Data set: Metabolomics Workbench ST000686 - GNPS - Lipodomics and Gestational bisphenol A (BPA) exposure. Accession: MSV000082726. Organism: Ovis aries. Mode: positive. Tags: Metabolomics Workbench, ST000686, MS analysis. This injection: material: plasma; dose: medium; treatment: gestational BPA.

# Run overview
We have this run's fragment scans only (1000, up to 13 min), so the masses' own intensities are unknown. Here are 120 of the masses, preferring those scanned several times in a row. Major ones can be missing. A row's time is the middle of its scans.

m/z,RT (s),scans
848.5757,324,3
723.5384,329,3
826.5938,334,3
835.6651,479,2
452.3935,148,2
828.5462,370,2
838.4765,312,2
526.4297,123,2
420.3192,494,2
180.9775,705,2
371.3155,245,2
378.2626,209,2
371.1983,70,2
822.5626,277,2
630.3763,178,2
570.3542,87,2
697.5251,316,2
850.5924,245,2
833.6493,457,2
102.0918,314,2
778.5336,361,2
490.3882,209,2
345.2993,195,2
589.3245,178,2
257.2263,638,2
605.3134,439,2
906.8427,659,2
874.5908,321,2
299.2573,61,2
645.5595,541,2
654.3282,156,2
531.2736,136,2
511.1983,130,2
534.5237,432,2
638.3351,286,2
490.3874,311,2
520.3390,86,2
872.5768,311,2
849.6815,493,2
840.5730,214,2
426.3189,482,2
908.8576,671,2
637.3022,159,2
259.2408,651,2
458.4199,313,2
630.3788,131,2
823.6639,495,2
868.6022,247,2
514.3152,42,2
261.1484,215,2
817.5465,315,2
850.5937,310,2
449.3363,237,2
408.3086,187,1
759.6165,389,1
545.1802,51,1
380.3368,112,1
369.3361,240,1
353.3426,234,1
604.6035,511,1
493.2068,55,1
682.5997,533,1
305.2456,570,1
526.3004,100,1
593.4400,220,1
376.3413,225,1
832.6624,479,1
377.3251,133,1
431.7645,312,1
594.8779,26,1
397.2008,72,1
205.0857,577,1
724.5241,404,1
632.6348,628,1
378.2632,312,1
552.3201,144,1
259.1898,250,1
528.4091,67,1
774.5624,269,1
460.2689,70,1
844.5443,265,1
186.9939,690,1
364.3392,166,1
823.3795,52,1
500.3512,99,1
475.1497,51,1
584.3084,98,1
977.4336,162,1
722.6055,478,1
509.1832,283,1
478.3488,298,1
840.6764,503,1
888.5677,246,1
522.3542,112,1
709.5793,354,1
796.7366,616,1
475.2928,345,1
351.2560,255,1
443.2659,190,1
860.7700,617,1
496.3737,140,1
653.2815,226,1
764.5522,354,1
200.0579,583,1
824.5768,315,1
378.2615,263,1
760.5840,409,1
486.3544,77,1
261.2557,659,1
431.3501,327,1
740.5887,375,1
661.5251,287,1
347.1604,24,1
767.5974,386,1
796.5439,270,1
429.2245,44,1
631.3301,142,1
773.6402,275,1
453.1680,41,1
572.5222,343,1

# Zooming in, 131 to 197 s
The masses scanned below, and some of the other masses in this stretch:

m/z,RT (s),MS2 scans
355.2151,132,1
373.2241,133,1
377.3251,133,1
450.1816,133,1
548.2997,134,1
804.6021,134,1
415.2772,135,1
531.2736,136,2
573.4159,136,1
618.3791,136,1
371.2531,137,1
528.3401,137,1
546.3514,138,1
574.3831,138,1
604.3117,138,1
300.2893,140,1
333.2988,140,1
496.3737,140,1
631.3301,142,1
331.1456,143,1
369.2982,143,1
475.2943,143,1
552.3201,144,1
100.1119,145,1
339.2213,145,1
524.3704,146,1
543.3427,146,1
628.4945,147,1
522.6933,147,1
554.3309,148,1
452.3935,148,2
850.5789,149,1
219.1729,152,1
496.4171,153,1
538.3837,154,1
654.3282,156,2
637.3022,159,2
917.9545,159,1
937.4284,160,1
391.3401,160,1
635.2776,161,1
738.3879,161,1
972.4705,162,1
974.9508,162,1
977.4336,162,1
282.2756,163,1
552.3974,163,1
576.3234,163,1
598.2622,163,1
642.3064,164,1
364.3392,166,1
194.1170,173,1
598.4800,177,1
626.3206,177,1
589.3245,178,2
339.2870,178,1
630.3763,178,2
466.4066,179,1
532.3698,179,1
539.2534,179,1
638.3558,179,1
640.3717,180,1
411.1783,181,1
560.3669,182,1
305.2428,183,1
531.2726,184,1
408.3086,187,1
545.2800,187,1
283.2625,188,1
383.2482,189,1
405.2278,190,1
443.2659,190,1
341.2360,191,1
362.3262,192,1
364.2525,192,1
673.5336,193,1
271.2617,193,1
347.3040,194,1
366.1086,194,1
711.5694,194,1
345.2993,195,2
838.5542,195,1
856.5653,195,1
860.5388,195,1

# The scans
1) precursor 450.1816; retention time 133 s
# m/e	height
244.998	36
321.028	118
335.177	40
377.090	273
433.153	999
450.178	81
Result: Losses from the precursor: NH3 to 433.153. Tentative formulas, best first: C27H29ClNO3+ 0.13; C23H29N3NaO3S+ 0.09.

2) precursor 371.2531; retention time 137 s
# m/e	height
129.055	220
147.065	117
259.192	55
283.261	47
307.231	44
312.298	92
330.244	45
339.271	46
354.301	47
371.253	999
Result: Low-mass fragments fit 129.055 C6H9O3+.

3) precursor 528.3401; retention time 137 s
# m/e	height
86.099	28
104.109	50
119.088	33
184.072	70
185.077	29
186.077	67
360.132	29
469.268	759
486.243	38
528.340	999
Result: Ion C26H52NNaO6P+, likely [M+Na]+ of C26H52NO6P; structure open. Likely class: Glycerophospholipids.
Assigned peaks:
  528.340: C26H52NNaO6P+ precursor
  469.268: C23H43NaO6P+ (C3H9N lost)

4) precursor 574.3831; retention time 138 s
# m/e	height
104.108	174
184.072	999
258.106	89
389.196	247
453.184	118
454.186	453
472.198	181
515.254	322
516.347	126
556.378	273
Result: Fragments are those of a lysophosphatidylcholine. Mass fits LPC 22:3, C30H56NO7P, as [M+H]+. The chain is known only by its carbons and double bonds.
Assigned peaks:
  556.378: C30H55NO6P+ (H2O lost)
  389.196: C18H32NO6P+•
  184.072: C5H15NO4P+

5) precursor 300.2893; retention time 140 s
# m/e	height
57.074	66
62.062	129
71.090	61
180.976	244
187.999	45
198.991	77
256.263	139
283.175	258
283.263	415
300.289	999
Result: Tentatively Palmitoylethanolamide, CCCCCCCCCCCCCCCC(=O)NCCO or a related isomer (C18H37NO2, [M+H]+).

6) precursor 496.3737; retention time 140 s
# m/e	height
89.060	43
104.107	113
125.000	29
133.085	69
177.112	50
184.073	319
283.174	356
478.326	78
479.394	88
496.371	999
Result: Tentative composition C25H55NO6P+.

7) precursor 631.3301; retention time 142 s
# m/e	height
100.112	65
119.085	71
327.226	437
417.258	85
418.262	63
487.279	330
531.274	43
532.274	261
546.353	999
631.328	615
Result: Low-mass fragments fit 119.085 C9H11+, 100.112 C6H14N+.

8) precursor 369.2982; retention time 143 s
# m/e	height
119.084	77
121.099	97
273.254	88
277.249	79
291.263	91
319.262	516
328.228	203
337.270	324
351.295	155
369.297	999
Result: Losses from the precursor: CH4O to 337.270.

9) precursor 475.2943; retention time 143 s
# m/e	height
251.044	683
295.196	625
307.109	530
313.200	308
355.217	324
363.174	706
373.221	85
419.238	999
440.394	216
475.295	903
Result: Ion formula C28H44O4P+; adduct and structure open. A better scan would help confirm this.

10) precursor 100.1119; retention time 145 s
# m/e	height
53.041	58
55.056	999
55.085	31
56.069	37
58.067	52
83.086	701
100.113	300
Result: Ion formula C6H14N+; adduct and structure open. A better scan would help confirm this.

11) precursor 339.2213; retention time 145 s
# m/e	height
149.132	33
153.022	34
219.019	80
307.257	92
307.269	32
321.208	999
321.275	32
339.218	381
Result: Tentative formulas, best first: C17H31N4OS+ 0.43.

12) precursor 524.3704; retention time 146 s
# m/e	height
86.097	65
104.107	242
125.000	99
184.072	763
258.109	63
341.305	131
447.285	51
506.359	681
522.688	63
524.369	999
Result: Level 3: LPC 18:0 | C26H54NO7P | [M+H]+. Branching and the place of the chain on the backbone are not determined.
Assigned peaks:
  524.369: C26H55NO7P+ precursor
  506.359: C26H53NO6P+ (H2O lost)
  447.285: C23H44O6P+
  341.305: C21H41O3+ (C5H14NO4P lost)
  258.109: C8H21NO6P+
  184.072: C5H15NO4P+
  125.000: C2H6O4P+
  104.107: C5H14NO+

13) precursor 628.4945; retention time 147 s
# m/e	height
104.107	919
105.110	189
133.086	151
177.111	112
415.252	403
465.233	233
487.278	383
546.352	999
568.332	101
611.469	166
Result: Tentative composition C32H70NO10+.

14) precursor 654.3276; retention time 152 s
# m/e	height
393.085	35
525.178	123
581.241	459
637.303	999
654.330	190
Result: Tentatively CC(C)(C)c1ccc(OP2(=O)OCC3(CO2)COP(=O)(Oc2ccc(C(C)(C)C)cc2C(C)(C)C)OC3)c(C(C)(C)C)c1 (C33H50O8P2, [M+NH4]+).
Assigned peaks:
  654.330: C33H54NO8P2+ precursor
  637.303: C33H51O8P2+ (NH3 lost)
  581.241: C29H43O8P2+ (C4H11N lost)
  525.178: C25H35O8P2+ (C8H19N lost)
Ranked candidates for C33H50O8P2 [M+NH4]+:
  63% CC(C)(C)c1ccc(OP2(=O)OCC3(CO2)COP(=O)(Oc2ccc(C(C)(C)C)cc2C(C)(C)C)OC3)c(C(C)(C)C)c1
  37% none of these

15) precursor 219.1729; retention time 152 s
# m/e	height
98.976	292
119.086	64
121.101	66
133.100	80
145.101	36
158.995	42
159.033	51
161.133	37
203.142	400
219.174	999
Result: Ion formula C15H23O+; adduct and structure open.
Assigned peaks:
  219.174: C15H23O+ precursor
  203.142: C14H19O+ (CH4 lost)
  161.133: C12H17+ (C3H6O lost)
  145.101: C11H13+ (C4H10O lost)
  133.100: C10H13+ (C5H10O lost)
  121.101: C9H13+ (C6H10O lost)

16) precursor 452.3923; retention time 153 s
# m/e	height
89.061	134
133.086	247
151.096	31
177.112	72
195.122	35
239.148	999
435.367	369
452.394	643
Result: Ion C24H54NO6+, likely [M+NH4]+ of C24H50O6; structure open. Likely class: Organooxygen compounds.
Assigned peaks:
  452.394: C24H54NO6+ precursor
  435.367: C24H51O6+ (NH3 lost)
  239.148: C10H23O6+
Ranked candidates for C24H50O6 [M+NH4]+:
  43% CCCCCCCCCCCCCCOCCOCCOCCOCCOCCO
  5% CCCCCCCCCCCCC(C)OCCOCCOCCOCCOCCO (in silico)
  52% none of these

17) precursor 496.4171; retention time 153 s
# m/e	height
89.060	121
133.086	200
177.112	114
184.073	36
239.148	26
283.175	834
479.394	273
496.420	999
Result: Ion C26H58NO7+, likely [M+NH4]+ of C26H54O7; structure open. Likely class: Organooxygen compounds.
Assigned peaks:
  496.420: C26H58NO7+ precursor
  479.394: C26H55O7+ (NH3 lost)
  283.175: C12H27O7+

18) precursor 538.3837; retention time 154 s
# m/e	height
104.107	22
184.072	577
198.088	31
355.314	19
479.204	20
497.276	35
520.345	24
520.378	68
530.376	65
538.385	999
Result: Lipid: LPC 19:0 (C27H56NO7P, [M+H]+).
Assigned peaks:
  538.385: C27H57NO7P+ precursor
  520.378: C27H55NO6P+ (H2O lost)
  198.088: C6H17NO4P+
  184.072: C5H15NO4P+

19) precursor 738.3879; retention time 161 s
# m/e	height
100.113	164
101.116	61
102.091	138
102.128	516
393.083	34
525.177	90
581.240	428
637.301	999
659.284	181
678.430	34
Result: Low-mass fragments fit 102.128 C6H16N+, 102.091 C5H12NO+, 100.113 C6H14N+.

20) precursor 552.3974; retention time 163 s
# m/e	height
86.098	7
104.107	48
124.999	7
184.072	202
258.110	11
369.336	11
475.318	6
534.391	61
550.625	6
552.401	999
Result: Ion C28H59NO7P+, likely [M+H]+ of C28H58NO7P; structure open. Likely class: Glycerophospholipids.
Assigned peaks:
  552.401: C28H59NO7P+ precursor
  534.391: C28H57NO6P+ (H2O lost)
  369.336: C23H45O3+ (C5H14NO4P lost)
  258.110: C8H21NO6P+
  184.072: C5H15NO4P+
  104.107: C5H14NO+

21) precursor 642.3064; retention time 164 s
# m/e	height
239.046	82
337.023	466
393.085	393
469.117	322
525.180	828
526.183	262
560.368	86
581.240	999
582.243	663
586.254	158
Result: Tentatively Benzyl butyl phthalate, CCCCOC(=O)c1ccccc1C(=O)OCc1ccccc1 or a related isomer (C19H20O4, [2M+NH4]+). This ion alone may not settle the call.
Assigned peaks:
  582.243: C35H36NO7+ (C3H8O lost)
  581.240: C35H35NO7+•
  525.180: C31H27NO7+•
  469.117: C27H19NO7+•
  393.085: C21H15NO7+•

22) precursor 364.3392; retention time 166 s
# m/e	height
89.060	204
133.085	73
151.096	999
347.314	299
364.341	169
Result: [M+NH4]+ of C20H42O4; probably 2-[2-(2-tetradecoxyethoxy)ethoxy]ethanol, CCCCCCCCCCCCCCOCCOCCOCCO or a near isomer. Likely class: Organooxygen compounds.
Assigned peaks:
  364.341: C20H46NO4+ precursor
  347.314: C20H43O4+ (NH3 lost)
  151.096: C6H15O4+

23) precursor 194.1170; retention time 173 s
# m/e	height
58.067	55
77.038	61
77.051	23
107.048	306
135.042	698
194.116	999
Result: Tentative composition C11H16NO2+. The call may need more than this one scan.

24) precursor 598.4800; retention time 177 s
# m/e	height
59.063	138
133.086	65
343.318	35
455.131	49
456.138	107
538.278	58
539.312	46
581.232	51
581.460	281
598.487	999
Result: Low-mass fragments fit 133.086 C6H13O3+.

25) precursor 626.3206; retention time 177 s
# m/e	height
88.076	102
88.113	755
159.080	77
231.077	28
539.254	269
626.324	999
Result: Low-mass fragments fit 88.113 C5H14N+, 88.076 C4H10NO+.

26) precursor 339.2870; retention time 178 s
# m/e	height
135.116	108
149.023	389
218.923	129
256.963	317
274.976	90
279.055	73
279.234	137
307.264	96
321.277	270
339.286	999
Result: Tentative composition C21H39O3+. A better scan would help confirm this.

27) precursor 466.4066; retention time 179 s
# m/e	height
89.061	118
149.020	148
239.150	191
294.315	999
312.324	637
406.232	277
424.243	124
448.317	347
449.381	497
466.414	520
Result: Tentative composition C25H56NO6+.

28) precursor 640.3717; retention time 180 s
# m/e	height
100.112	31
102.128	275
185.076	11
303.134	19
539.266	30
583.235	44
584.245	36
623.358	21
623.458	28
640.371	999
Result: Low-mass fragments fit 102.128 C6H16N+, 100.112 C6H14N+.

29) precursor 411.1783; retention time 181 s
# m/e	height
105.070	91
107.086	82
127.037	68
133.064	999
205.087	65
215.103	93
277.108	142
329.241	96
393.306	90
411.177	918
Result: Low-mass fragments fit 107.086 C8H11+, 105.070 C8H9+.

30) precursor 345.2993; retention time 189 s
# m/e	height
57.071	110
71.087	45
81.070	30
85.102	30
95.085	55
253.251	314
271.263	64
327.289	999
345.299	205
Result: Ion formula C20H41O4+; adduct and structure open. Likely class: Glycerolipids.
Assigned peaks:
  345.299: C20H41O4+ precursor
  327.289: C20H39O3+ (H2O lost)
  271.263: C17H35O2+ (C3H6O2 lost)
  253.251: C17H33O+ (C3H8O3 lost)
  95.085: C7H11+

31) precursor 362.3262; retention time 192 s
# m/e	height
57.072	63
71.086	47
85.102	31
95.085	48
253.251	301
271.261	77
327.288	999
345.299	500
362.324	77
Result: Probably MG 17:0, C20H40O4, as [M+NH4]+.
Assigned peaks:
  362.324: C20H44NO4+ precursor
  345.299: C20H41O4+ (NH3 lost)
  327.288: C20H39O3+ (H2O + NH3 lost)
  271.261: C17H35O2+ (C3H9NO2 lost)
  253.251: C17H33O+
  95.085: C7H11+

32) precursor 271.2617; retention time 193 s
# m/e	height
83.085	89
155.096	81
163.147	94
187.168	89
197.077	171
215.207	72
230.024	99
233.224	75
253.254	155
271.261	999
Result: Ion formula C17H35O2+; adduct and structure open. A better scan would help confirm this.

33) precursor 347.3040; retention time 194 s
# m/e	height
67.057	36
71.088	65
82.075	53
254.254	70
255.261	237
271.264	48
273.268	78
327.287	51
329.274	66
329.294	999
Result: Losses from the precursor: H2O to 329.294. Tentative formulas, best first: C22H39N2O+ 0.85. The first would be C22H38N2O as [M+H]+.

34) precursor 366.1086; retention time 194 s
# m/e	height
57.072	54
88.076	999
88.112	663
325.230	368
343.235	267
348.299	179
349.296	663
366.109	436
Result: Low-mass fragments fit 88.112 C5H14N+, 88.076 C4H10NO+.

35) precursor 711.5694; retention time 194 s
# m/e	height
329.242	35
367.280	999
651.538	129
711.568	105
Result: Appears at about the same time as scan 31, and together they fit one molecule, C20H40O4, as [M+NH4]+ there and [2M+Na]+ here. Tentatively the lipid MG 17:0 (C20H40O4, [2M+Na]+). This ion alone may not settle the call.
Assigned peaks:
  711.568: C40H80NaO8+ precursor
  367.280: C20H40NaO4+

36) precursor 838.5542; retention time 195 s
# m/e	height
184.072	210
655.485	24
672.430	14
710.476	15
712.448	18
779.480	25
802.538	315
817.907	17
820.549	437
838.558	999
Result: Tentatively the lipid PC 38:6;O2 (C46H80NO10P, [M+H]+).
Assigned peaks:
  838.558: C46H81NO10P+ precursor
  820.549: C46H79NO9P+ (H2O lost)
  802.538: C46H77NO8P+ (2 H2O lost)
  779.480: C43H72O10P+ (C3H9N lost)
  712.448: C38H67NO9P+ (C8H14O lost)
  184.072: C5H15NO4P+

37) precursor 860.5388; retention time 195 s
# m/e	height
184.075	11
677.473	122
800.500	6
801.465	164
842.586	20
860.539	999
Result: Elutes with scan 36, and together they fit one molecule, C46H80NO10P, as [M+H]+ there and [M+Na]+ here. Probably PC 38:6;O2, C46H80NO10P, as [M+Na]+.
Assigned peaks:
  860.539: C46H80NNaO10P+ precursor
  801.465: C43H71NaO10P+ (C3H9N lost)
  184.075: C12H10NO+

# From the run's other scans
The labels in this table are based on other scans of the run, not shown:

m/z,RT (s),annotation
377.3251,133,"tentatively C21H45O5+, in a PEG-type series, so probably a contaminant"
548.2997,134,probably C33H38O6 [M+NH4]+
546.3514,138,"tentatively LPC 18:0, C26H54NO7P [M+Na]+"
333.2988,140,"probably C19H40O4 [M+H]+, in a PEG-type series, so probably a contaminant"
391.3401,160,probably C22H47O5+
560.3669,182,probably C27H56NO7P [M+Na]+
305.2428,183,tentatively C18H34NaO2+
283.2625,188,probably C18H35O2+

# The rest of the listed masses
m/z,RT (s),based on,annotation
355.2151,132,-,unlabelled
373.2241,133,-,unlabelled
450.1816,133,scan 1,unlabelled
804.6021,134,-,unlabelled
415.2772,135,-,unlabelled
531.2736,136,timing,probably [M+H]+ of the molecule that gives 548.2997 (C33H38O6)
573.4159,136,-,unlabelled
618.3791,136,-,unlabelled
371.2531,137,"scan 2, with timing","probably [M+K]+ of the molecule that gives 333.2988 (C19H40O4), in a PEG-type series, so probably a contaminant"
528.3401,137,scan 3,probably C26H52NO6P [M+Na]+
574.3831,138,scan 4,"LPC 22:3, C30H56NO7P [M+H]+"
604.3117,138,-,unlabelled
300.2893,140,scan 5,"tentatively Palmitoylethanolamide or an isomer, C18H37NO2 [M+H]+"
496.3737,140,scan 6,tentatively C25H55NO6P+
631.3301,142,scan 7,unlabelled
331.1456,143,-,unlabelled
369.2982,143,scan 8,unlabelled
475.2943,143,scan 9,probably C28H44O4P+
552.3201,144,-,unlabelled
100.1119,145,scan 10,probably C6H14N+
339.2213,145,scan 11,unlabelled
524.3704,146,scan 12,"LPC 18:0, C26H54NO7P [M+H]+"
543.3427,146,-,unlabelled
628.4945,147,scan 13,"tentatively C32H70NO10+, in a PEG-type series, so probably a contaminant"
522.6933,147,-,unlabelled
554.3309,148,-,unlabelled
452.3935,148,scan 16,"probably C24H50O6 [M+NH4]+, in a PEG-type series, so probably a contaminant"
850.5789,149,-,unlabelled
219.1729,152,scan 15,C15H23O+
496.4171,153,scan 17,"probably C26H54O7 [M+NH4]+, in a PEG-type series, so probably a contaminant"
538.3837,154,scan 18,"LPC 19:0, C27H56NO7P [M+H]+"
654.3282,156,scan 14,"tentatively CC(C)(C)c1ccc(OP2(=O)OCC3(CO2)COP(=O)(Oc2ccc(C(C)(C)C)cc2C(C)(C)C)OC3)c(C(C)(C)C)c1, C33H50O8P2 [M+NH4]+, usually a lab contaminant"
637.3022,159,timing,"probably [M+H]+ of the molecule that gives 654.3282 (C33H50O8P2), usually a lab contaminant"
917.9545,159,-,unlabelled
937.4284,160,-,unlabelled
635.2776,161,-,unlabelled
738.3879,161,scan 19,unlabelled
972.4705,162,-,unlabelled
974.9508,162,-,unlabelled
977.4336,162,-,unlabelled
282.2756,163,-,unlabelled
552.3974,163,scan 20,probably C28H58NO7P [M+H]+
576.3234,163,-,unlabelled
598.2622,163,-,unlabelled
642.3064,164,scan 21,"tentatively Benzyl butyl phthalate or an isomer, C19H20O4 [2M+NH4]+, usually a lab contaminant"
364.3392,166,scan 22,"likely 2-[2-(2-tetradecoxyethoxy)ethoxy]ethanol or an isomer, C20H42O4 [M+NH4]+, usually a lab contaminant"
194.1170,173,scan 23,tentatively C11H16NO2+
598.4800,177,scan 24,unlabelled
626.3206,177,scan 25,unlabelled
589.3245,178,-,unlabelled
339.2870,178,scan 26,tentatively C21H39O3+
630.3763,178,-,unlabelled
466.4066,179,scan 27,tentatively C25H56NO6+
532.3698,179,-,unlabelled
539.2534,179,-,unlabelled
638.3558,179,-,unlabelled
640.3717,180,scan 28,unlabelled
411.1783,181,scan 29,unlabelled
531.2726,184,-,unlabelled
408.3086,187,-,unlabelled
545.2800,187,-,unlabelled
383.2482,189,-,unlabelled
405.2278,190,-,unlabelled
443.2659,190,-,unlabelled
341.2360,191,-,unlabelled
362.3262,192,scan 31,"likely MG 17:0, C20H40O4 [M+NH4]+"
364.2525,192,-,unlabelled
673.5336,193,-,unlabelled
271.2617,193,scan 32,probably C17H35O2+
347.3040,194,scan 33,unlabelled
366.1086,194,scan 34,unlabelled
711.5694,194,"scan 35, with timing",probably [2M+Na]+ of the molecule that gives 362.3262 (likely MG 17:0)
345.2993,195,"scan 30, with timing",probably [M+H]+ of the molecule that gives 362.3262 (likely MG 17:0)
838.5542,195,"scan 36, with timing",probably [M+H]+ of the molecule that gives 860.5388 (likely PC 38:6;O2)
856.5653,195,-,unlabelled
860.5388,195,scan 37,"likely PC 38:6;O2, C46H80NO10P [M+Na]+"

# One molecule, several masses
- At 134 s, 2 masses probably come from one molecule, C33H38O6: 548.2997 [M+NH4]+ and 531.2736 [M+H]+.
- At 140 s, 2 masses probably come from one molecule, C19H40O4, in a PEG-type series, so probably a contaminant: 333.2988 [M+H]+ and 371.2531 [M+K]+.
- At 156 s, 2 masses probably come from one molecule, tentatively CC(C)(C)c1ccc(OP2(=O)OCC3(CO2)COP(=O)(Oc2ccc(C(C)(C)C)cc2C(C)(C)C)OC3)c(C(C)(C)C)c1 (C33H50O8P2), usually a lab contaminant: 654.3282 [M+NH4]+ and 637.3022 [M+H]+.
- At 192 s, 3 masses probably come from one molecule, likely MG 17:0 (C20H40O4): 362.3262 [M+NH4]+, 345.2993 [M+H]+ and 711.5694 [2M+Na]+.
- At 195 s, 2 masses probably come from one molecule, likely PC 38:6;O2 (C46H80NO10P): 860.5388 [M+Na]+ and 838.5542 [M+H]+.